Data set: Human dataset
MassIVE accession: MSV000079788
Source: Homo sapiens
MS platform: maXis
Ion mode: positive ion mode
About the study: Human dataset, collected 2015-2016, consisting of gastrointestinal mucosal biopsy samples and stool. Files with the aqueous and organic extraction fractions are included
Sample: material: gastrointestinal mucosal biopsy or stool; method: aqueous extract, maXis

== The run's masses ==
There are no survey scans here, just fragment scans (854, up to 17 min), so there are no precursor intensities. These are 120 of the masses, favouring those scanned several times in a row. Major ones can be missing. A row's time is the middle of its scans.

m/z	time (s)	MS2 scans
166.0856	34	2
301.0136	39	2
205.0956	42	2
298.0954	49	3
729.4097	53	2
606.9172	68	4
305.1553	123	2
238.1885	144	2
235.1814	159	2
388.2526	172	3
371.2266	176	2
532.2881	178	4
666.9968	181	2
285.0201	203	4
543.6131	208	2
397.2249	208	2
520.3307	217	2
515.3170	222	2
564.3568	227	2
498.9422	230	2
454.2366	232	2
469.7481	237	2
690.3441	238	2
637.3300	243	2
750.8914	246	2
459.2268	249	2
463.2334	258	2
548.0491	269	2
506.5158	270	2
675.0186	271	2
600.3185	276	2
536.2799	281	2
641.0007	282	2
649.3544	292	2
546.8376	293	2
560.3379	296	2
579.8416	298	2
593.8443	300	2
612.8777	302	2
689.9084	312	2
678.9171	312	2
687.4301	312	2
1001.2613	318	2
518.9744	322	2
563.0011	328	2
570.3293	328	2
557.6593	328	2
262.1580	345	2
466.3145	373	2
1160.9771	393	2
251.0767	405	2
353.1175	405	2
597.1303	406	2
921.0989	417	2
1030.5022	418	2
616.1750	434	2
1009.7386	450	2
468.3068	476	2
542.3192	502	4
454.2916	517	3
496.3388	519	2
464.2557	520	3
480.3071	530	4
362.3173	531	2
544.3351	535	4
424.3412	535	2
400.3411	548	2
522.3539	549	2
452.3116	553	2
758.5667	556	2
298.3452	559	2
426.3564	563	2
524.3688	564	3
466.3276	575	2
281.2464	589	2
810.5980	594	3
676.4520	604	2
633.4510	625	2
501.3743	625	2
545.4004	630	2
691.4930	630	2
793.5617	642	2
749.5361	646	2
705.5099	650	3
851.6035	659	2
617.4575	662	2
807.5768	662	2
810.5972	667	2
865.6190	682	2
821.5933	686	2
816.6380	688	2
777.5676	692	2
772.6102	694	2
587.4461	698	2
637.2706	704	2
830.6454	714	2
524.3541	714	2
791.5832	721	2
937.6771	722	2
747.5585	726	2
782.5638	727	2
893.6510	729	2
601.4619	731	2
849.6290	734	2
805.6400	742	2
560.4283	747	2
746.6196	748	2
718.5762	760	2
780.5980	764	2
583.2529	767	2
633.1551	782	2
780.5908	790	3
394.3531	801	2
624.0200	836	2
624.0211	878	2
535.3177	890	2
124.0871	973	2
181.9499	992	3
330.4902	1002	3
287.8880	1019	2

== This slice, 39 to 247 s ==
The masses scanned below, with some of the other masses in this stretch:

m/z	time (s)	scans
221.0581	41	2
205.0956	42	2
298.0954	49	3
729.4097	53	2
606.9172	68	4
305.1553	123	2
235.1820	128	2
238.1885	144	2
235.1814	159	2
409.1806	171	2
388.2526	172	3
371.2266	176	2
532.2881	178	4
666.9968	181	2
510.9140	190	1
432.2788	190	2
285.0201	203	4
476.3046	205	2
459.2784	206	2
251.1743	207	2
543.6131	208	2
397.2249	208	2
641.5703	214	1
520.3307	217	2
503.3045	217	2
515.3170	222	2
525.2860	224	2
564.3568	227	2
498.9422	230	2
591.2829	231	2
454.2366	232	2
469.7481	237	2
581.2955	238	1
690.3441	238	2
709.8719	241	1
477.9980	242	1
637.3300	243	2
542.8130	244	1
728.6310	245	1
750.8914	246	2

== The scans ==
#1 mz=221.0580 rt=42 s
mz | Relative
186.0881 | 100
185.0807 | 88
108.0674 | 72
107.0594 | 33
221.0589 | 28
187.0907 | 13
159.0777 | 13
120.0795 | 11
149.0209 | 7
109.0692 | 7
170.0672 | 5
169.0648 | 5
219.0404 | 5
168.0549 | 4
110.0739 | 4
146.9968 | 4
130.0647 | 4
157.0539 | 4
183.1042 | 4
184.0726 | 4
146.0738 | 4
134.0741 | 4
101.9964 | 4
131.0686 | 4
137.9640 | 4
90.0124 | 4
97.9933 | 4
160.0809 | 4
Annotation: Ion formula C10H10ClN4+; adduct and structure open.
Peak assignments: 221.0589 = C10H10ClN4+ precursor | 185.0807 = C10H9N4+ | 120.0795 = C8H10N+ | 107.0594 = C6H7N2+

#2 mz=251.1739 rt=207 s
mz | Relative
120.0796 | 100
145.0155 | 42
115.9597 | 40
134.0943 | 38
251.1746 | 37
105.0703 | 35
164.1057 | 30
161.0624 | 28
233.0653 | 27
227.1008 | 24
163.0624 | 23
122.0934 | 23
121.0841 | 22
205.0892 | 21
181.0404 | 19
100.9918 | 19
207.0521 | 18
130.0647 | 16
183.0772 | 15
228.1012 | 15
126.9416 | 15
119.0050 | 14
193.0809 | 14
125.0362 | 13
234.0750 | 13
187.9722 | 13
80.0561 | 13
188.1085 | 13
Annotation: Tentative composition C14H23N2O2+. A better scan would help confirm this. Much of the strong signal is not assigned to this ion.

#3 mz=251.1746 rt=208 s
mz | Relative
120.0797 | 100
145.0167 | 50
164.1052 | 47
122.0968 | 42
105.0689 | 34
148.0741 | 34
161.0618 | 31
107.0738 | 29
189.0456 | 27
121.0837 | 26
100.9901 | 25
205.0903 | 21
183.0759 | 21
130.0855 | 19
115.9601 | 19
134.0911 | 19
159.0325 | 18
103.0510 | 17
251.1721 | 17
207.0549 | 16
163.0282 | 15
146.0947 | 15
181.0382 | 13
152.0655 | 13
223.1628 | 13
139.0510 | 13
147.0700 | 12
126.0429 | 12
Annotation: Ion C14H23N2O2+, likely [M+H]+ of C14H22N2O2; structure open. Much of the strong signal is not assigned to this ion.

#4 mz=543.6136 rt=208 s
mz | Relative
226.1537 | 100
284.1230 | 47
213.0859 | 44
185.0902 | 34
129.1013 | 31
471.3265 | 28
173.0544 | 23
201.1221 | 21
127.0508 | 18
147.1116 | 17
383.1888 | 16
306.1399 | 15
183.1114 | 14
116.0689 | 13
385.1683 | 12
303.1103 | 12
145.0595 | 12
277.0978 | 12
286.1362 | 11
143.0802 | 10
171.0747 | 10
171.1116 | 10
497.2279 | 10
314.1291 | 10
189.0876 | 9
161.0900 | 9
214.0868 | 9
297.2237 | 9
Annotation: By mass alone: 173.0544 C6H9N2O4+, 147.1116 C6H15N2O2+, 145.0595 C5H9N2O3+, 116.0689 C5H10NO2+. No confident formula. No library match.

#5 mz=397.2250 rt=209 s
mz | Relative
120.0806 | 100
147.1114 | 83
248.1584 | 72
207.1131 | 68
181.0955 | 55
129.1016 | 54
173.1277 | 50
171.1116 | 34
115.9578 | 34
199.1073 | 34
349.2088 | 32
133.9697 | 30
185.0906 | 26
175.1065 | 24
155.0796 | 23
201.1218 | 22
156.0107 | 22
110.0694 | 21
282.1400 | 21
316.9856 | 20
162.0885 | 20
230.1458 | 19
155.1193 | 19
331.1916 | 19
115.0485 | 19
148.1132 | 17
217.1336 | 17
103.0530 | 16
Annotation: By mass alone: 147.1114 C6H15N2O2+, 120.0806 C8H10N+, 115.0485 C4H7N2O2+. Often a marker: 120.0806 (phenylalanine immonium); isomers are possible. No confident formula. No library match.

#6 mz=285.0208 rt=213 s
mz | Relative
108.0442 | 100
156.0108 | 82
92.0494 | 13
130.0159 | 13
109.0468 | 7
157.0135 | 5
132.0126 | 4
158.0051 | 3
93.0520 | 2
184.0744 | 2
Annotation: Likely Sulfachloropyridazine, Nc1ccc(S(=O)(=O)Nc2ccc(Cl)nn2)cc1 (C10H9ClN4O2S, [M+H]+). Class: Benzene and substituted derivatives.
Candidates for C10H9ClN4O2S [M+H]+, with the chance of each: Sulfachloropyridazine, Nc1ccc(S(=O)(=O)Nc2ccc(Cl)nn2)cc1, p=0.78 | Sulfaclozine, Nc1ccc(S(=O)(=O)Nc2cncc(Cl)n2)cc1, p=0.04 | not listed, p=0.18
Peak assignments: 156.0108 = C6H6NO2S+ (*S(=O)(=O)c1ccc(N)cc1) | 130.0159 = C4H5ClN3+ (*Nc1ccc(Cl)nn1) | 108.0442 = C6H6NO+ | 92.0494 = C6H6N+ (*c1ccc(N)cc1)

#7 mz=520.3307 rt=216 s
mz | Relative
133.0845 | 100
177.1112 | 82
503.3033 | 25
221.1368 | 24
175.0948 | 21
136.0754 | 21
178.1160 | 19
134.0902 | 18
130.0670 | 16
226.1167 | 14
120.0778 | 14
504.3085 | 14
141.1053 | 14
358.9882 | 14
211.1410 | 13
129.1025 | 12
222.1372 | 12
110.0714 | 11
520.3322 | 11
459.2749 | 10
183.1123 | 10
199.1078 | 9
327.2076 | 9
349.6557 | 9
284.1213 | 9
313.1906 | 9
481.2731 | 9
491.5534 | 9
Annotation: Tentative composition C22H50NO12+. Class: Organooxygen compounds.
Peak assignments: 520.3322 = C22H50NO12+ precursor | 503.3033 = C22H47O12+ | 459.2749 = C20H43O11+ | 221.1368 = C10H21O5+ | 177.1112 = C8H17O4+ | 175.0948 = C8H15O4+ | 133.0845 = C6H13O3+

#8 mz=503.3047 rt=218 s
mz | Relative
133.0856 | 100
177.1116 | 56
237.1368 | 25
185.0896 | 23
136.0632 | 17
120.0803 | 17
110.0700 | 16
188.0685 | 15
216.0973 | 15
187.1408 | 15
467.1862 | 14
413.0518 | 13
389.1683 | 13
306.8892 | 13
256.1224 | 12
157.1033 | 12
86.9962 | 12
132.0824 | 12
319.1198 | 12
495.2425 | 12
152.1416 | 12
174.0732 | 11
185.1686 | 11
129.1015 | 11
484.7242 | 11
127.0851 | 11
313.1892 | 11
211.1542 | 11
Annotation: By mass alone: 120.0803 C8H10N+. Often a marker: 120.0803 (phenylalanine immonium); isomers are possible. No confident formula. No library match.

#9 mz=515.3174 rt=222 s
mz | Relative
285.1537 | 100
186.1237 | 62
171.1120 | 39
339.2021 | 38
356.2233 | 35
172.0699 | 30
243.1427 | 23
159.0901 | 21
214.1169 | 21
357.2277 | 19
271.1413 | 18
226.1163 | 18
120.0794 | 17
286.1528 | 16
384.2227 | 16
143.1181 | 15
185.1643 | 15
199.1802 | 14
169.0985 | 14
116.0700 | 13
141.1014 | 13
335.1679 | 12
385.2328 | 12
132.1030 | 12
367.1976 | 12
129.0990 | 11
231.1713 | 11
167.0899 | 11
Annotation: By mass alone: 172.0699 C6H10N3O3+, 116.0700 C5H10NO2+. No confident formula. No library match.

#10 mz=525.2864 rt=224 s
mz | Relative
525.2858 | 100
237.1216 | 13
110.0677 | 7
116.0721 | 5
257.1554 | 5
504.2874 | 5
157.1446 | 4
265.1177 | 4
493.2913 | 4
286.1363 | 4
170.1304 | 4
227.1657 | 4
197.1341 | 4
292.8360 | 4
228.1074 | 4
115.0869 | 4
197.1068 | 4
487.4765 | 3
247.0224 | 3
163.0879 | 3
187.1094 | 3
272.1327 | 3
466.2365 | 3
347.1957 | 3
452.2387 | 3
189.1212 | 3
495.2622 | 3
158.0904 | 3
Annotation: Tentative composition C22H46NaO12+. This ion alone may not settle the call.

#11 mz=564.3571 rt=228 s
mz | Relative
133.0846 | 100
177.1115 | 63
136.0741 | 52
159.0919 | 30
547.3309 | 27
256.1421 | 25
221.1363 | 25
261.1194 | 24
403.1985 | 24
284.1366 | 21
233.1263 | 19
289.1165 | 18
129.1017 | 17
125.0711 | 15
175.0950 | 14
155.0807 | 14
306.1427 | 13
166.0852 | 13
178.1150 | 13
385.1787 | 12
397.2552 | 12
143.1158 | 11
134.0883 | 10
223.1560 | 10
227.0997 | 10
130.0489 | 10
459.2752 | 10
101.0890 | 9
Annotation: Tentative composition C24H54NO13+. Class: Organooxygen compounds.
Peak assignments: 547.3309 = C24H51O13+ | 459.2752 = C20H43O11+ | 221.1363 = C10H21O5+ | 177.1115 = C8H17O4+ | 175.0950 = C8H15O4+ | 166.0852 = C9H12NO2+ | 133.0846 = C6H13O3+

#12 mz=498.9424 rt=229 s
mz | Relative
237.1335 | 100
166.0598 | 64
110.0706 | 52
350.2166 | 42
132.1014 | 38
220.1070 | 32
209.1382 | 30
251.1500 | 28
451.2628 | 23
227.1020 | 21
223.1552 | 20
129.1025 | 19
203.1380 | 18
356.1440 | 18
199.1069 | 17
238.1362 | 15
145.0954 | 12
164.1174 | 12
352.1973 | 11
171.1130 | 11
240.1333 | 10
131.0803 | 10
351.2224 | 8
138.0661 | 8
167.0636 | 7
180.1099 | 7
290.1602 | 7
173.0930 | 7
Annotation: By mass alone: 145.0954 C6H13N2O2+, 131.0803 C5H11N2O2+. No confident formula. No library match.

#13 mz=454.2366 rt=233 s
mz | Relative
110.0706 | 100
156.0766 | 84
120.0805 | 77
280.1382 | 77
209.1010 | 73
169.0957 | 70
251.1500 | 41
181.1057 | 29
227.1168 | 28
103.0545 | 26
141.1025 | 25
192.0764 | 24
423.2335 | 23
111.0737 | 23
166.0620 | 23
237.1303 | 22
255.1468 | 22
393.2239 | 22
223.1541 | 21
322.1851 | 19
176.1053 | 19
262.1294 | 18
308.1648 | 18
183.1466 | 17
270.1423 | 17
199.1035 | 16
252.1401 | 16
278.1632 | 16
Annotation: By mass alone: 120.0805 C8H10N+, 103.0545 C8H7+. Often a marker: 120.0805 (phenylalanine immonium); isomers are possible. No confident formula. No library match.

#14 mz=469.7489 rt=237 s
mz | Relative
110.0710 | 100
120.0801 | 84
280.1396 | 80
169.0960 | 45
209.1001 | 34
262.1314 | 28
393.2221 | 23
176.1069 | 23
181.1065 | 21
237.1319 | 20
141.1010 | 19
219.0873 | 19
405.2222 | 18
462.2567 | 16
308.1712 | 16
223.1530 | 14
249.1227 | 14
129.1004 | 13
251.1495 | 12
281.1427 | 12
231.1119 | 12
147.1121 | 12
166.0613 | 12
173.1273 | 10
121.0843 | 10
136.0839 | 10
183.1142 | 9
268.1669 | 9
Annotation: By mass alone: 120.0801 C8H10N+. Often a marker: 120.0801 (phenylalanine immonium); isomers are possible. No confident formula. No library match.

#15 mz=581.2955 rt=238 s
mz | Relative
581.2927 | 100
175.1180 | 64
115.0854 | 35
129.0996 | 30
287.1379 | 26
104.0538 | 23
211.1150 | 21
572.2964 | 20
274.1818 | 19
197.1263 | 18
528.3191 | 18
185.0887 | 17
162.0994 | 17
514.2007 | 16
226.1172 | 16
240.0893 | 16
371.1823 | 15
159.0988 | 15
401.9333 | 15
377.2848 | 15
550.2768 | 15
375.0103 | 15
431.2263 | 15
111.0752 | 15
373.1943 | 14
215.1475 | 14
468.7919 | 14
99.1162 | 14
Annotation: By mass alone: 115.0854 C5H11N2O+, 99.1162 C7H15+. No confident formula. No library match.

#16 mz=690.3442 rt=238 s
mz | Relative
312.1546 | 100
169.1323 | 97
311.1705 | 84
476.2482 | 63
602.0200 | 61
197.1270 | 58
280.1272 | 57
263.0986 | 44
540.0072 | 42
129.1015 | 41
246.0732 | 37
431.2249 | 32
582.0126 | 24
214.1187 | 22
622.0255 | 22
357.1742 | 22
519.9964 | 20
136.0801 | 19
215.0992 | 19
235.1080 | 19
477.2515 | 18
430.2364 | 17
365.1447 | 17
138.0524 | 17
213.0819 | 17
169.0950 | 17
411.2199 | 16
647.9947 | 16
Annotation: Ion C32H48N7O10+, likely [M+H]+ of C32H47N7O10; structure open. Class: Carboxylic acids and derivatives. A better scan would help confirm this.
Candidates for C32H47N7O10 [M+H]+, with the chance of each: CC(C)C(N)C(=O)NC(CC(=O)O)C(=O)N1CCCC1C(=O)NC(C(=O)NC(CC(N)=O)C(=O)NC(Cc1ccccc1)C(=O)O)C(C)C (in silico), p=0.17 | not listed, p=0.83
Peak assignments: 280.1272 = C13H18N3O4+ | 263.0986 = C8H15N4O6+ | 235.1080 = C12H15N2O3+ | 215.0992 = C4H15N4O6+ | 214.1187 = C9H16N3O3+ | 213.0819 = C4H13N4O6+ | 197.1270 = C10H17N2O2+ | 169.1323 = C9H17N2O+

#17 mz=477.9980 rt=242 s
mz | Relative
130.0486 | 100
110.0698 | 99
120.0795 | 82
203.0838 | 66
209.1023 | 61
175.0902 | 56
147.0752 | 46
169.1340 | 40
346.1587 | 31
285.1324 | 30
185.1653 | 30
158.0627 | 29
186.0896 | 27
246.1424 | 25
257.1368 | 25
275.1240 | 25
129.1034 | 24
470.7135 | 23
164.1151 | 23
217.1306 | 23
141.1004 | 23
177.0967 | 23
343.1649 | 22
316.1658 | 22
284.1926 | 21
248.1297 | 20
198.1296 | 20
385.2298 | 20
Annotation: By mass alone: 169.1340 C9H17N2O+, 147.0752 C5H11N2O3+. No confident formula. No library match.

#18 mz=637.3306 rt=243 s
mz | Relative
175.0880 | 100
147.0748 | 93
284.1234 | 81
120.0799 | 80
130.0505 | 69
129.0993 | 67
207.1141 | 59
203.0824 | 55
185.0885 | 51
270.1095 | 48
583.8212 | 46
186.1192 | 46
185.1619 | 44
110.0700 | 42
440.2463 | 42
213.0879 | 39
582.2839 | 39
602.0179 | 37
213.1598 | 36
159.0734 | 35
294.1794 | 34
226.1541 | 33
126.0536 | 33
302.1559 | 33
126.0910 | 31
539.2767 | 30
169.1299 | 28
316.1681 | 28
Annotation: By mass alone: 147.0748 C5H11N2O3+. No confident formula. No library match.

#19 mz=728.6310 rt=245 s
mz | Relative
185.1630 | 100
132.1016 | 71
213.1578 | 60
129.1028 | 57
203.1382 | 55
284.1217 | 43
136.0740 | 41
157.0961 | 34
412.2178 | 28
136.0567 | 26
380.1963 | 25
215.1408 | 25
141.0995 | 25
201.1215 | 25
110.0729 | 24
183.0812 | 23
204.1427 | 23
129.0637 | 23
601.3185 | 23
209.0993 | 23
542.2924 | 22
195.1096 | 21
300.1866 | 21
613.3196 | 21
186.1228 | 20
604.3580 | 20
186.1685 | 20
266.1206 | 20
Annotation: No confident formula. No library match.

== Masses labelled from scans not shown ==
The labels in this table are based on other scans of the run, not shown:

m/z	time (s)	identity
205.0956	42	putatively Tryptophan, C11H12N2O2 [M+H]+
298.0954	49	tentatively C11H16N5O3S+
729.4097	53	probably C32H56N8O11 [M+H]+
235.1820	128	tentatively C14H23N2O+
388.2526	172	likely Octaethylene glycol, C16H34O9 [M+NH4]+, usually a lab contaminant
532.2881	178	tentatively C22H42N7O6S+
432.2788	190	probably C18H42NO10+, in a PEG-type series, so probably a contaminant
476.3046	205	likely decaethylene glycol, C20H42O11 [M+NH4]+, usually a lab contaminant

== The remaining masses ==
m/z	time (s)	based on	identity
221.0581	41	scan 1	C10H10ClN4+
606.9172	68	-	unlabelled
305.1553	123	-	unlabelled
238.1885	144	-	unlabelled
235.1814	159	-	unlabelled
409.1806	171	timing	probably [M+K]+ of the molecule that gives 388.2526 (likely Octaethylene glycol), usually a lab contaminant
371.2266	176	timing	probably [M+H]+ of the molecule that gives 388.2526 (likely Octaethylene glycol), usually a lab contaminant
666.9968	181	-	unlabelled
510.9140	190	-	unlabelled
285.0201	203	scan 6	likely Sulfachloropyridazine, C10H9ClN4O2S [M+H]+, often an added standard
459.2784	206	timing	probably [M+H]+ of the molecule that gives 476.3046 (likely decaethylene glycol), usually a lab contaminant
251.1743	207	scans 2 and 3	probably C14H22N2O2 [M+H]+ (the spectrum may be mixed)
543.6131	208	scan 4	unlabelled
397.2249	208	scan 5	unlabelled
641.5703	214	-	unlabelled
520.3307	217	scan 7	tentatively C22H50NO12+, in a PEG-type series, so probably a contaminant
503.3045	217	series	likely an ethoxylated polymer, one of a series 44.026 Da apart in neutral mass
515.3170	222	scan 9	unlabelled
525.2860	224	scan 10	tentatively C22H46NaO12+
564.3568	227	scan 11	tentatively C24H54NO13+, in a PEG-type series, so probably a contaminant
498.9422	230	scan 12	unlabelled
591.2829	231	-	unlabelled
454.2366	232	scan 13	unlabelled
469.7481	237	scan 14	unlabelled
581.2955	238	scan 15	unlabelled
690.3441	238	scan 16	probably C32H47N7O10 [M+H]+
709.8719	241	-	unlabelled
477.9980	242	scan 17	unlabelled
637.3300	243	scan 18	unlabelled
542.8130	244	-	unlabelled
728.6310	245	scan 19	unlabelled
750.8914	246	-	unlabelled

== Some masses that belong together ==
- At 172 s, 3 masses probably come from one molecule, likely Octaethylene glycol (C16H34O9), usually a lab contaminant: 388.2526 [M+NH4]+, 371.2266 [M+H]+ and 409.1806 [M+K]+.
- At 205 s, 2 masses probably come from one molecule, likely decaethylene glycol (C20H42O11), usually a lab contaminant: 476.3046 [M+NH4]+ and 459.2784 [M+H]+.